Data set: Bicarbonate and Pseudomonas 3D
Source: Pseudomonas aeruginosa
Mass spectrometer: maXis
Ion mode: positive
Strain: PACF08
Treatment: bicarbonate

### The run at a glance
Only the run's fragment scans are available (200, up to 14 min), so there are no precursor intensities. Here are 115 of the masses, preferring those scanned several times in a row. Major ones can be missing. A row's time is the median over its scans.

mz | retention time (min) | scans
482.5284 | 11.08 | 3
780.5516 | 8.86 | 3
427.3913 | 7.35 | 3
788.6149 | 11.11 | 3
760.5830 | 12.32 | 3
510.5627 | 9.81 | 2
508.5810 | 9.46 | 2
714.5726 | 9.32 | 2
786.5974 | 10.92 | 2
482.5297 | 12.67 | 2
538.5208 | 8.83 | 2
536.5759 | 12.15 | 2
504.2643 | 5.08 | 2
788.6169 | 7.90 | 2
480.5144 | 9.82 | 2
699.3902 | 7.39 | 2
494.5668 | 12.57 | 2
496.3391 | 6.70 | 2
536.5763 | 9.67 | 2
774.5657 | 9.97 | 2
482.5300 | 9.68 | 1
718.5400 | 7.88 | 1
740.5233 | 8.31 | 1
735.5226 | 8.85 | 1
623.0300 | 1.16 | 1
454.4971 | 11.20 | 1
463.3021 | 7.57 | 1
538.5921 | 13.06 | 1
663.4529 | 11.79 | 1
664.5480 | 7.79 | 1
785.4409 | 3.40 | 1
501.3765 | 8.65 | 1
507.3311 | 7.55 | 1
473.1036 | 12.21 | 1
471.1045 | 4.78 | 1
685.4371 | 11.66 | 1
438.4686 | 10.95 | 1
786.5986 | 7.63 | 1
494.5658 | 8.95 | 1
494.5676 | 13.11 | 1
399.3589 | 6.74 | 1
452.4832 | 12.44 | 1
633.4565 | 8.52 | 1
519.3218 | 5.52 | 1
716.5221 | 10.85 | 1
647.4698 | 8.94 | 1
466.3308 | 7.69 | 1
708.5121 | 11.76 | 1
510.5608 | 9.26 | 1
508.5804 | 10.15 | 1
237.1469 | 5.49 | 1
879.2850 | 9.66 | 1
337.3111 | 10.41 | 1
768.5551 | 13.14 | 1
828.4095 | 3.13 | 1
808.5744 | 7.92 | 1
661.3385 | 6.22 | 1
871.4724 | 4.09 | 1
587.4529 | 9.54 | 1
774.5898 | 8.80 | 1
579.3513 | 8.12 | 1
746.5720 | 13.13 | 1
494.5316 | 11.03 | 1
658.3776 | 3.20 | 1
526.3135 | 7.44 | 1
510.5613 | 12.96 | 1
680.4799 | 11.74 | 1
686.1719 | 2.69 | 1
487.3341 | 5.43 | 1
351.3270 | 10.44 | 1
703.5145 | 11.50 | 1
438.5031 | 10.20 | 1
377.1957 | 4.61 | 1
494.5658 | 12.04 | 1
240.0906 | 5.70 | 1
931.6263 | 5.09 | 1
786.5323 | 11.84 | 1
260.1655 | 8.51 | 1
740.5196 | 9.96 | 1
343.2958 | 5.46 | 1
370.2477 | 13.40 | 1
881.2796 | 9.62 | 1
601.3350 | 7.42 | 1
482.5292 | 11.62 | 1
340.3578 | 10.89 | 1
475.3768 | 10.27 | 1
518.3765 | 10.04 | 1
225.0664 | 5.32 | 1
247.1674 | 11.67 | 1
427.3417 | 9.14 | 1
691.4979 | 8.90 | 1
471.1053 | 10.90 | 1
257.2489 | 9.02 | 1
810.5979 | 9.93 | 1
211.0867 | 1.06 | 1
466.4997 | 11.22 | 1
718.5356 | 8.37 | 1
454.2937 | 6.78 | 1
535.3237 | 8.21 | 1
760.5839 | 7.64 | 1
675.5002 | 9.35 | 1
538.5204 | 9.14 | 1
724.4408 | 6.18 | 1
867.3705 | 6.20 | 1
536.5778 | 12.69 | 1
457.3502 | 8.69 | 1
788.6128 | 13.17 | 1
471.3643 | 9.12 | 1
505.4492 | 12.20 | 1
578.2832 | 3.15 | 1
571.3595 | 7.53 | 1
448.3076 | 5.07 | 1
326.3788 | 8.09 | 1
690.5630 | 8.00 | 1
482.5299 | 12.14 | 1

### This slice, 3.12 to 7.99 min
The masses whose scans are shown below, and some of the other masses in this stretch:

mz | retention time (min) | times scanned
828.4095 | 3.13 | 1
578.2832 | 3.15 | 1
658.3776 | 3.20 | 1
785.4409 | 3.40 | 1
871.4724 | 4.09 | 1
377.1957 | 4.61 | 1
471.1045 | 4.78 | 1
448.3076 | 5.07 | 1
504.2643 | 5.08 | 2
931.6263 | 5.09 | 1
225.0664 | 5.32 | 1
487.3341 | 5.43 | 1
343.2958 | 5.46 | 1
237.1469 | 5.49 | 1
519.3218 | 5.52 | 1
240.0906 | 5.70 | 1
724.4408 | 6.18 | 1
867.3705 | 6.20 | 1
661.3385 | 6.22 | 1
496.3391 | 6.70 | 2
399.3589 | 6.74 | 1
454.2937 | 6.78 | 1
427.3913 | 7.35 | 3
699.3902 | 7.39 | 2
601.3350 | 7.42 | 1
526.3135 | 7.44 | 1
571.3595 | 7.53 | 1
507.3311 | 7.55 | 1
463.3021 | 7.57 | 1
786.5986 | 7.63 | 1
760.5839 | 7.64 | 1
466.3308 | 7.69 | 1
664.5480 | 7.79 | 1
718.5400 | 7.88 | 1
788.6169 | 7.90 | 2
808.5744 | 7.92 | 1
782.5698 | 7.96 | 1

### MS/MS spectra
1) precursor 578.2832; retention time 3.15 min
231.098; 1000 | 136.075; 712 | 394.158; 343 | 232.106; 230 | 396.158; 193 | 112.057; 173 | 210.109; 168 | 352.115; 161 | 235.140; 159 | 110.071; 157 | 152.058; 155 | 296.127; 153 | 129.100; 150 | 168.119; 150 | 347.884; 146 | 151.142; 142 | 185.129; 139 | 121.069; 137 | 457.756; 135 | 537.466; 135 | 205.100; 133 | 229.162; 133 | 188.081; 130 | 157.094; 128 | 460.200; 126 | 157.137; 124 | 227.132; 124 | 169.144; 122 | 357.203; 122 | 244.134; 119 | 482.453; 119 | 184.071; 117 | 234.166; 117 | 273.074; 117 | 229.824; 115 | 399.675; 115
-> Ion formula probably C27H40N5O9+. A better scan would help confirm this.
Candidates for C27H39N5O9 [M+H]+, with the chance of each:
- CC(C)CC(NC(=O)C(C)N)C(=O)NC(Cc1ccc(O)cc1)C(=O)N1CCCC1C(=O)NC(CC(=O)O)C(=O)O (in silico): 7%
- CC(C)CC(NC(=O)C(CC(=O)O)NC(=O)C(N)Cc1ccc(O)cc1)C(=O)NC(C)C(=O)N1CCCC1C(=O)O: 3%
- none of these: 90%
Fragment ions:
- 110.071: C5H8N3+
- 136.075: C8H10NO+
- 152.058: C7H8N2O2+•
- 169.144: C8H17N4+
- 184.071: C7H10N3O3+
- 185.129: C9H17N2O2+
- 188.081: C10H10N3O+
- 205.100: C16H13+
- 231.098: C9H15N2O5+
- 232.106: C12H14N3O2+
- 235.140: C8H19N4O4+
- 244.134: C15H18NO2+
- 296.127: C18H18NO3+
- 352.115: C15H18N3O7+
- 396.158: C23H24O6+•

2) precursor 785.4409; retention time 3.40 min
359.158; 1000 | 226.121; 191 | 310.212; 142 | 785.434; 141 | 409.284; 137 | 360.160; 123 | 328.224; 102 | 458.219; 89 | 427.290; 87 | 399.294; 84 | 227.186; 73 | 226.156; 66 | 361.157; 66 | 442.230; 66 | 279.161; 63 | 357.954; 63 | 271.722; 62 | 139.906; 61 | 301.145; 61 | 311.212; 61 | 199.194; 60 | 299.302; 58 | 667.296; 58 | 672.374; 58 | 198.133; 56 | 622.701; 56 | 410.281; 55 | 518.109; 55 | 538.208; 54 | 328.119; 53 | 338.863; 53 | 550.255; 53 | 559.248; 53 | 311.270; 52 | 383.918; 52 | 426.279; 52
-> Likely formula C35H60N8O12 ([M+H]+, ion C35H61N8O12+). A better scan would help confirm this.
Fragment ions:
- 227.186: C11H23N4O+
- 279.161: C17H19N4+
- 310.212: C16H28N3O3+
- 311.270: C18H35N2O2+
- 538.208: C18H32N7O12+
- 785.434: C35H61N8O12+ precursor

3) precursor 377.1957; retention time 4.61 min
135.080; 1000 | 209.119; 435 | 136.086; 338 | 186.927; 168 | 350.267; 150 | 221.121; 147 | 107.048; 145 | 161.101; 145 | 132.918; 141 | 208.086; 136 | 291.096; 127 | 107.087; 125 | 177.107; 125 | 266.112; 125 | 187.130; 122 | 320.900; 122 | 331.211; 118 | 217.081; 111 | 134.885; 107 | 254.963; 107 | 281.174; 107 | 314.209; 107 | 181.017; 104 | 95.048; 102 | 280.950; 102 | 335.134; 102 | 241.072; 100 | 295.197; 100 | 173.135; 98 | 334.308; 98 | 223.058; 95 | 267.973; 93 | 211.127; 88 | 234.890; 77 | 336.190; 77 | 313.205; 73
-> Likely Bisphenol A bis(2,3-dihydroxypropyl) ether, CC(C)(c1ccc(OCC(O)CO)cc1)c1ccc(OCC(O)CO)cc1 (C21H28O6, [M+H]+). Some main peaks are unassigned, so the spectrum may be mixed.

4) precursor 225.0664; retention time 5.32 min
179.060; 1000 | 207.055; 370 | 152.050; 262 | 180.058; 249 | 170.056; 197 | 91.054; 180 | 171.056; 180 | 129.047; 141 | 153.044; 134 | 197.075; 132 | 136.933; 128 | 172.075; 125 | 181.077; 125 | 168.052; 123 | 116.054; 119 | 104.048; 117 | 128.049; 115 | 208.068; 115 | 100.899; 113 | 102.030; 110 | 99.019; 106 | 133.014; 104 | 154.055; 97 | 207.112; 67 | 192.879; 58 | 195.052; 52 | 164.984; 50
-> Tentatively phenazine-1-carboxylic acid, O=C(O)c1cccc2nc3ccccc3nc12 (C13H8N2O2, [M+H]+). Class: Diazanaphthalenes.
Candidates for C13H8N2O2 [M+H]+, with the chance of each:
- phenazine-1-carboxylic acid, O=C(O)c1cccc2nc3ccccc3nc12: 62%
- none of these: 38%
Fragment ions:
- 99.019: C3H3N2O2+
- 128.049: C9H6N+ (C4H3NO2 lost)
- 152.050: C11H6N+ (C2H3NO2 lost)
- 171.056: C10H7N2O+ (C3H2O lost)
- 179.060: C12H7N2+ (CH2O2 lost)
- 181.077: C12H9N2+ (CO2 lost)
- 207.055: C13H7N2O+ (H2O lost)

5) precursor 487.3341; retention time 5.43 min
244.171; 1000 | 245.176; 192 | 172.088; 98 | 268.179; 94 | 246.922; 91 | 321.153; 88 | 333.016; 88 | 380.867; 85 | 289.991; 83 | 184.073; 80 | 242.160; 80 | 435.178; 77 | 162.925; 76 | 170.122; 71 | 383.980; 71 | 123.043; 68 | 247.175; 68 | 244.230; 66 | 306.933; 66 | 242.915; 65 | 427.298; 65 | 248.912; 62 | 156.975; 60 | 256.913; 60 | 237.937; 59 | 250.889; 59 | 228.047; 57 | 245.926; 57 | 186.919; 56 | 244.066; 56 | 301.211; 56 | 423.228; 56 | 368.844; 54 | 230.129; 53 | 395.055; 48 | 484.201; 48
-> Ion formula probably C32H43N2O2+. A better scan would help confirm this.
Fragment ions:
- 123.043: C7H7O2+
- 244.171: C16H22NO+
- 427.298: C31H39O+ (CH4N2O lost)

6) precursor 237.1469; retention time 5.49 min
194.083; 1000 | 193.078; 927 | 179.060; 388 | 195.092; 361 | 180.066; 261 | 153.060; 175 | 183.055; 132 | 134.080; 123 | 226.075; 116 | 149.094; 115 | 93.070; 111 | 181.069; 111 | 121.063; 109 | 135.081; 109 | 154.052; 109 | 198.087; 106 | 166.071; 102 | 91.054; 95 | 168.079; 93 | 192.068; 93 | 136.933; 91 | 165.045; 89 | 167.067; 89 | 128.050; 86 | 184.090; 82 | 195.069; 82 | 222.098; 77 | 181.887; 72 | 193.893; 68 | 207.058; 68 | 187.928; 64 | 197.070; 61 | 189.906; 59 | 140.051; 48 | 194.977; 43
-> Ion formula probably C14H21O3+. This spectrum alone may not be enough to confirm it. Some main peaks are unassigned, so the spectrum may be mixed.

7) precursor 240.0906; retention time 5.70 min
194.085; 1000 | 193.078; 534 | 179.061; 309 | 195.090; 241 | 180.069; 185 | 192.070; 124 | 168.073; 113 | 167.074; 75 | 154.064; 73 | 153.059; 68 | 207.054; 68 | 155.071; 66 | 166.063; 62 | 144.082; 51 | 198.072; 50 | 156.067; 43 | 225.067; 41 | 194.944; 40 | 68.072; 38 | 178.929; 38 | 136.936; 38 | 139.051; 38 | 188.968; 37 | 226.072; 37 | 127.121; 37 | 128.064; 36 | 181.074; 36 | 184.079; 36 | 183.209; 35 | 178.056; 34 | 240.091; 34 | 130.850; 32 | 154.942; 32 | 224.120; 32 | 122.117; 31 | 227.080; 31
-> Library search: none. No formula scored well. Mass differences fit CH2O2 to 194.085, C2H4O2 to 180.069. By mass alone: 144.082 C10H10N+.

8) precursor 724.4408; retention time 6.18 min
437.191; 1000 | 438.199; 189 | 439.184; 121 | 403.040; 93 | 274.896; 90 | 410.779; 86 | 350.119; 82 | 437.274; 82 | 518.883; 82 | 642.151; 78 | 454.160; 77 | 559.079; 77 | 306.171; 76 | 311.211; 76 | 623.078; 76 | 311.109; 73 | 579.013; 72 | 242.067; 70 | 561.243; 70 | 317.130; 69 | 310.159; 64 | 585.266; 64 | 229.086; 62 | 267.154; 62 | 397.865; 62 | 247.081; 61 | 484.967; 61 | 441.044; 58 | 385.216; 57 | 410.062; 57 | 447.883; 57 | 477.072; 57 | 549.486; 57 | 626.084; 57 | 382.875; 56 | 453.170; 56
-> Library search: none. Formula candidates: C35H67NO12P+, score 0.15.

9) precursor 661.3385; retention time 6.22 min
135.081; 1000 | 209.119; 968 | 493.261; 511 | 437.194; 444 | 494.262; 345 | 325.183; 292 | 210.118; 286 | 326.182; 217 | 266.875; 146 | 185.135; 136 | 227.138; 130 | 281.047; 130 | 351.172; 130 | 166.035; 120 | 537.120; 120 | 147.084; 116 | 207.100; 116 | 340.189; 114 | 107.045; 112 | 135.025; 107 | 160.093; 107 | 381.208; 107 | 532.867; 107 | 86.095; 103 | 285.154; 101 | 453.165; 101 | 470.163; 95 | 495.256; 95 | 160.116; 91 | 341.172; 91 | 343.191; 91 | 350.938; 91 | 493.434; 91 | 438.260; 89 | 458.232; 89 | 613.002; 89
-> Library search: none. No formula scored well. By mass alone: 135.081 C9H11O+, 86.095 C5H12N+.

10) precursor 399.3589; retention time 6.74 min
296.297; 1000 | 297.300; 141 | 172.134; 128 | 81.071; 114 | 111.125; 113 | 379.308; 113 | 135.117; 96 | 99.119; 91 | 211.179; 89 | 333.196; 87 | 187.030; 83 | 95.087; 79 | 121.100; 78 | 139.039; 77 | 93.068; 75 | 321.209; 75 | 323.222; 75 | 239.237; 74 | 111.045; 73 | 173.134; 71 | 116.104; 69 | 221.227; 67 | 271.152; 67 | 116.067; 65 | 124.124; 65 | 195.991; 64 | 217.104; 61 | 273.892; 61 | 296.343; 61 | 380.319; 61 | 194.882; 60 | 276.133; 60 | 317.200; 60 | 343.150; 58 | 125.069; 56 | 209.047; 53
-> Likely formula C23H46N2O3 ([M+H]+, ion C23H47N2O3+). Class: Carboxylic acids and derivatives.
Candidates for C23H46N2O3 [M+H]+, with the chance of each:
- pendecamaine, CCCCCCCCCCCCCCCC(=O)NCCC[N+](C)(C)CC(=O)[O-]: 50%
- none of these: 50%
Fragment ions:
- 81.071: C6H9+
- 111.045: C6H7O2+
- 135.117: C10H15+
- 139.039: C7H7O3+
- 211.179: C12H23N2O+
- 221.227: C16H29+
- 239.237: C16H31O+
- 296.297: C19H38NO+

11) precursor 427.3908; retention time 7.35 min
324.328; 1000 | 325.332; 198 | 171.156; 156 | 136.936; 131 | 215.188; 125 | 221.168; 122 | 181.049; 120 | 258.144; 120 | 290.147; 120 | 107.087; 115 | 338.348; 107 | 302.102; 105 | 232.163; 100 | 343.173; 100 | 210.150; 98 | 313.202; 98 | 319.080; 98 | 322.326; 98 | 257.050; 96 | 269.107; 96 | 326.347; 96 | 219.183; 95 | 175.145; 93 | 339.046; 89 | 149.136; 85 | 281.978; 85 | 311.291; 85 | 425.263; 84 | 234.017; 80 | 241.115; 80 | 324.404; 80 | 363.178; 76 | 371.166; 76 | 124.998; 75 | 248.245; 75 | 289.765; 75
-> Ion formula probably C25H51N2O3+.

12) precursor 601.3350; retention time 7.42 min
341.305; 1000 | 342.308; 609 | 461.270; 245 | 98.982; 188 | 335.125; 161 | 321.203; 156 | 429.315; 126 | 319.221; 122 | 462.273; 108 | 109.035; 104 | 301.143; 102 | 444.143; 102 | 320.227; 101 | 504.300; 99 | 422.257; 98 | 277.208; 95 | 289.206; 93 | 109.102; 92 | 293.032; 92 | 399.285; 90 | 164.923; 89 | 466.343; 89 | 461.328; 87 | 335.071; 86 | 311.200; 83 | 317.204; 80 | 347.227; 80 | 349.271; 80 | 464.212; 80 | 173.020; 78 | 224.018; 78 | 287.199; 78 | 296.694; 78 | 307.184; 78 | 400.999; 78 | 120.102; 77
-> A weak lead: LPI 18:0, C27H53O12P, [M+H]+.

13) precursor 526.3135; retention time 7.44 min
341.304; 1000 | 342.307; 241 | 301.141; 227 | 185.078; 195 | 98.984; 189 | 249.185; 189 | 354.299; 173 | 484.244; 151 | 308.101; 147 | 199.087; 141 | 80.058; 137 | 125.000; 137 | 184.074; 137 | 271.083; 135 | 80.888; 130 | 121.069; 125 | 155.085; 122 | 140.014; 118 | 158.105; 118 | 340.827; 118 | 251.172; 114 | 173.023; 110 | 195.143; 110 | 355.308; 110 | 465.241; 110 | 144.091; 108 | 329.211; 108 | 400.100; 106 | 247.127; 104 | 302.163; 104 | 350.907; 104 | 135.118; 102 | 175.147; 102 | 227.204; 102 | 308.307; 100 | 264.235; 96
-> A weak lead: LPS 18:0, C24H48NO9P, [M+H]+.
Fragment ions:
- 98.984: H4O4P+
- 125.000: C2H6O4P+
- 135.118: C10H15+
- 155.085: C12H11+
- 175.147: C13H19+
- 249.185: C16H25O2+
- 301.141: C11H26O7P+
- 341.304: C21H41O3+
- 354.299: C21H40NO3+

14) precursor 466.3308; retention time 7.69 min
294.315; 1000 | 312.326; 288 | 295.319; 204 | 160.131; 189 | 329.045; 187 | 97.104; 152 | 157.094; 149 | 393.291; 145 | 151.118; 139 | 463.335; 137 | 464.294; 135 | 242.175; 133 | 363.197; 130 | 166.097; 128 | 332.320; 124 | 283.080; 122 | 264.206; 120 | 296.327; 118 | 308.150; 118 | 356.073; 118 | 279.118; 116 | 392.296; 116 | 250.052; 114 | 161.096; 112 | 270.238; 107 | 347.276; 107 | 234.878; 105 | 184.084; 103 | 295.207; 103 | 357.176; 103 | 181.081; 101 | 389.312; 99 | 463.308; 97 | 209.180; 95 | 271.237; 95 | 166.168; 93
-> Ion formula probably C23H49NO6P+.

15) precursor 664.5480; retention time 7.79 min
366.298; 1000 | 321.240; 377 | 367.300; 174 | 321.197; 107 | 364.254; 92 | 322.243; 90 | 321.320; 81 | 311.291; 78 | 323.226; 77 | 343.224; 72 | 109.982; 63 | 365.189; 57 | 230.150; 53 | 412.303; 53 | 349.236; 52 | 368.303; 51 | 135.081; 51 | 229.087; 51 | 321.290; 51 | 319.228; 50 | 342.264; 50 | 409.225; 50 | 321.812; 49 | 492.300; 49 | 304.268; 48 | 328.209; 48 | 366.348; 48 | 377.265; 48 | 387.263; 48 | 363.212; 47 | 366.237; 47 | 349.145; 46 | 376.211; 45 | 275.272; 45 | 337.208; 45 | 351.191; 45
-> Ion formula probably C40H74NO6+. A better scan would help confirm this.
Fragment ions:
- 135.081: C9H11O+
- 229.087: C14H13O3+
- 275.272: C20H35+
- 319.228: C20H31O3+
- 321.240: C20H33O3+
- 328.209: C17H30NO5+
- 342.264: C19H36NO4+
- 343.224: C22H31O3+
- 349.236: C21H33O4+
- 366.298: C22H40NO3+
- 377.265: C23H37O4+
- 412.303: C23H42NO5+

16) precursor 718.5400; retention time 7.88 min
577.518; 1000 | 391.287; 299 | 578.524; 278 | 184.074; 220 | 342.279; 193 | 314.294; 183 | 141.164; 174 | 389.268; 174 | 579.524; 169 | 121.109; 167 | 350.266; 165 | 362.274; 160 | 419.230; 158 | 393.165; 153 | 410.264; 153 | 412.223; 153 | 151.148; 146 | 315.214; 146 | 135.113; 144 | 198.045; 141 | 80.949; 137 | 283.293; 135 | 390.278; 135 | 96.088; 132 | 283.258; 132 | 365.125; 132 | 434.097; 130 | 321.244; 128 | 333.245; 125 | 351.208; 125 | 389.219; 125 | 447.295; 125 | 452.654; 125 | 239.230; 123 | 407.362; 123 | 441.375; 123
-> Ion formula probably C39H77NO8P+. Class: Glycerophospholipids.
Fragment ions:
- 141.164: C10H21+
- 151.148: C11H19+
- 314.294: C23H38+•
- 315.214: C17H31O5+
- 342.279: C23H36NO+
- 389.268: C24H37O4+
- 407.362: C23H52O3P+
- 410.264: C19H41NO6P+
- 577.518: C37H69O4+
- 578.524: C33H73NO4P+

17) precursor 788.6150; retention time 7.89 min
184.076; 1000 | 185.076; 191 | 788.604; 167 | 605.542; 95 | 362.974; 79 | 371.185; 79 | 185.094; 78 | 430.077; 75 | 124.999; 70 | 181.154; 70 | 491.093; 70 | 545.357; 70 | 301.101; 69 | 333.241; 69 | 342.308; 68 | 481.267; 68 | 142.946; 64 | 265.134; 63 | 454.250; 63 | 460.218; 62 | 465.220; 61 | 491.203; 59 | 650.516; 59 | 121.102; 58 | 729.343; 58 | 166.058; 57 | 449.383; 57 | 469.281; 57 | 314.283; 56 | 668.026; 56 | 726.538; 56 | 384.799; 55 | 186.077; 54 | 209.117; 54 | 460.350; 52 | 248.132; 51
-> Likely formula C44H86NO8P ([M+H]+, ion C44H87NO8P+). Class: Glycerophospholipids.
Fragment ions:
- 121.102: C9H13+
- 124.999: C2H6O4P+
- 184.076: C12H10NO+
- 209.117: C12H17O3+
- 314.283: C22H36N+
- 333.241: C21H33O3+
- 545.357: C29H54O7P+
- 650.516: C35H73NO7P+
- 726.538: C41H77NO7P+

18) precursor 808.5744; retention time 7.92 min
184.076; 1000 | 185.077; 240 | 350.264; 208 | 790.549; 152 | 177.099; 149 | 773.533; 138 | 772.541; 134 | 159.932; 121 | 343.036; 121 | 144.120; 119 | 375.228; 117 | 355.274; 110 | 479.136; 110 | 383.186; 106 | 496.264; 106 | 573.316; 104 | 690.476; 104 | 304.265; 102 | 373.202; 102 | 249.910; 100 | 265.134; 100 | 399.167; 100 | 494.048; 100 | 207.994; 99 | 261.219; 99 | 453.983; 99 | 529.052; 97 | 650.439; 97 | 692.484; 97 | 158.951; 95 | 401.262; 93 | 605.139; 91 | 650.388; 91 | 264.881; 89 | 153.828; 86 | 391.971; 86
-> Ion formula probably C42H83NO11P+. A better scan would help confirm this.
Candidates, with the chance of each:
- CCCCCCCCCCCCCCCC(=O)OCC(COP(=O)([O-])OCC[N+](C)(C)C)OC(=O)CCCCCCCC1OOC(CCCCCCCC)O1 as [M+H]+: 32%
- CCCCCCCCCCCCCCCC(=O)OCC(COP(=O)(O)OCC[N+](C)(C)C)OC(=O)CCCCCCCC1OOOC1CCCCCCCC as [M]+: 6%
- none of these: 62%
Fragment ions:
- 184.076: C12H10NO+
- 261.219: C18H29O+
- 304.265: C20H34NO+
- 373.202: C22H29O5+
- 375.228: C19H36O5P+
- 383.186: C23H27O5+
- 496.264: C22H43NO9P+
- 650.439: C33H65NO9P+
- 692.484: C36H71NO9P+
- 773.533: C42H78O10P+ (H2O + NH3 lost)

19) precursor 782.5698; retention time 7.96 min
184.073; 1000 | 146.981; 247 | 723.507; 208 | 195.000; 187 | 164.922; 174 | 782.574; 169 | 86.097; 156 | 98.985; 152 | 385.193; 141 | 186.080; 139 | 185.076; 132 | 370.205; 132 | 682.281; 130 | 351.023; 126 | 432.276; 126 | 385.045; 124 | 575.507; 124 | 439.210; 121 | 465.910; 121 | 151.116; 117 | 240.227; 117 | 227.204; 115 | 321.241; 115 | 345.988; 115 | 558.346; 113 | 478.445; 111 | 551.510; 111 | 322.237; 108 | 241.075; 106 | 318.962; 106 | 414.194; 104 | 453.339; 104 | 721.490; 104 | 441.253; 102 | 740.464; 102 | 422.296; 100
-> Likely formula C44H80NO8P ([M+H]+, ion C44H81NO8P+).

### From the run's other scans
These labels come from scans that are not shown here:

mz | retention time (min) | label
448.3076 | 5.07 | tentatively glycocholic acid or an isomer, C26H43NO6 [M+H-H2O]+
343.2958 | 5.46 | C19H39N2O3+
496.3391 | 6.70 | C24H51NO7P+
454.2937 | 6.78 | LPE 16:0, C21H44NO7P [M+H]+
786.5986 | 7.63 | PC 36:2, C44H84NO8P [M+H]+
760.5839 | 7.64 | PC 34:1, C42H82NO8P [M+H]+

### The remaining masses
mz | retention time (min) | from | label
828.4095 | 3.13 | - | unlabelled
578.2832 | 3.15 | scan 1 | tentatively C27H40N5O9+
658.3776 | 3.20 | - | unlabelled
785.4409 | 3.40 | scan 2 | probably C35H60N8O12 [M+H]+
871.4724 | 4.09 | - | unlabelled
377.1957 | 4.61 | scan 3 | likely Bisphenol A bis(2,3-dihydroxypropyl) ether, C21H28O6 [M+H]+ (the spectrum may be mixed), usually a lab contaminant
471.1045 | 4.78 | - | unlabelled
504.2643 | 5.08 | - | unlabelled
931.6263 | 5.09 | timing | probably [2M+H]+ of the molecule that gives 448.3076 (tentatively glycocholic acid or an isomer)
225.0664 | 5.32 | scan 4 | tentatively phenazine-1-carboxylic acid, C13H8N2O2 [M+H]+
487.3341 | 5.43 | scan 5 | tentatively C32H43N2O2+
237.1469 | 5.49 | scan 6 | tentatively C14H21O3+ (the spectrum may be mixed)
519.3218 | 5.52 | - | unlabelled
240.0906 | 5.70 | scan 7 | unlabelled
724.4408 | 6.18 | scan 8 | unlabelled
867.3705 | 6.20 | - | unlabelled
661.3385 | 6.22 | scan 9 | unlabelled
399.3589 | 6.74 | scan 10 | probably C23H46N2O3 [M+H]+
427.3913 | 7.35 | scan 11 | tentatively C25H51N2O3+
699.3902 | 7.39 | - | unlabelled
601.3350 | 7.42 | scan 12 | tentatively LPI 18:0, C27H53O12P [M+H]+
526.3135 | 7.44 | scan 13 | tentatively LPS 18:0, C24H48NO9P [M+H]+
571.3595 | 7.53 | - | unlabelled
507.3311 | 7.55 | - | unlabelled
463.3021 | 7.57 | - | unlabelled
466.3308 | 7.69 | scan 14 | tentatively C23H49NO6P+
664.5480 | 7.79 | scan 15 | tentatively C40H74NO6+
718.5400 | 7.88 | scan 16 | tentatively C39H77NO8P+
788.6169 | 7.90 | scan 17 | probably C44H86NO8P [M+H]+
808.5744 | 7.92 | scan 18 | tentatively C42H83NO11P+
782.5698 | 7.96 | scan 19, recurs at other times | probably C44H80NO8P [M+H]+ (perhaps background, or a peak's tail)

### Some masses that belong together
- At 5.07 min, 2 masses probably come from one molecule, tentatively glycocholic acid or an isomer (C26H43NO6): 448.3076 [M+H-H2O]+ and 931.6263 [2M+H]+.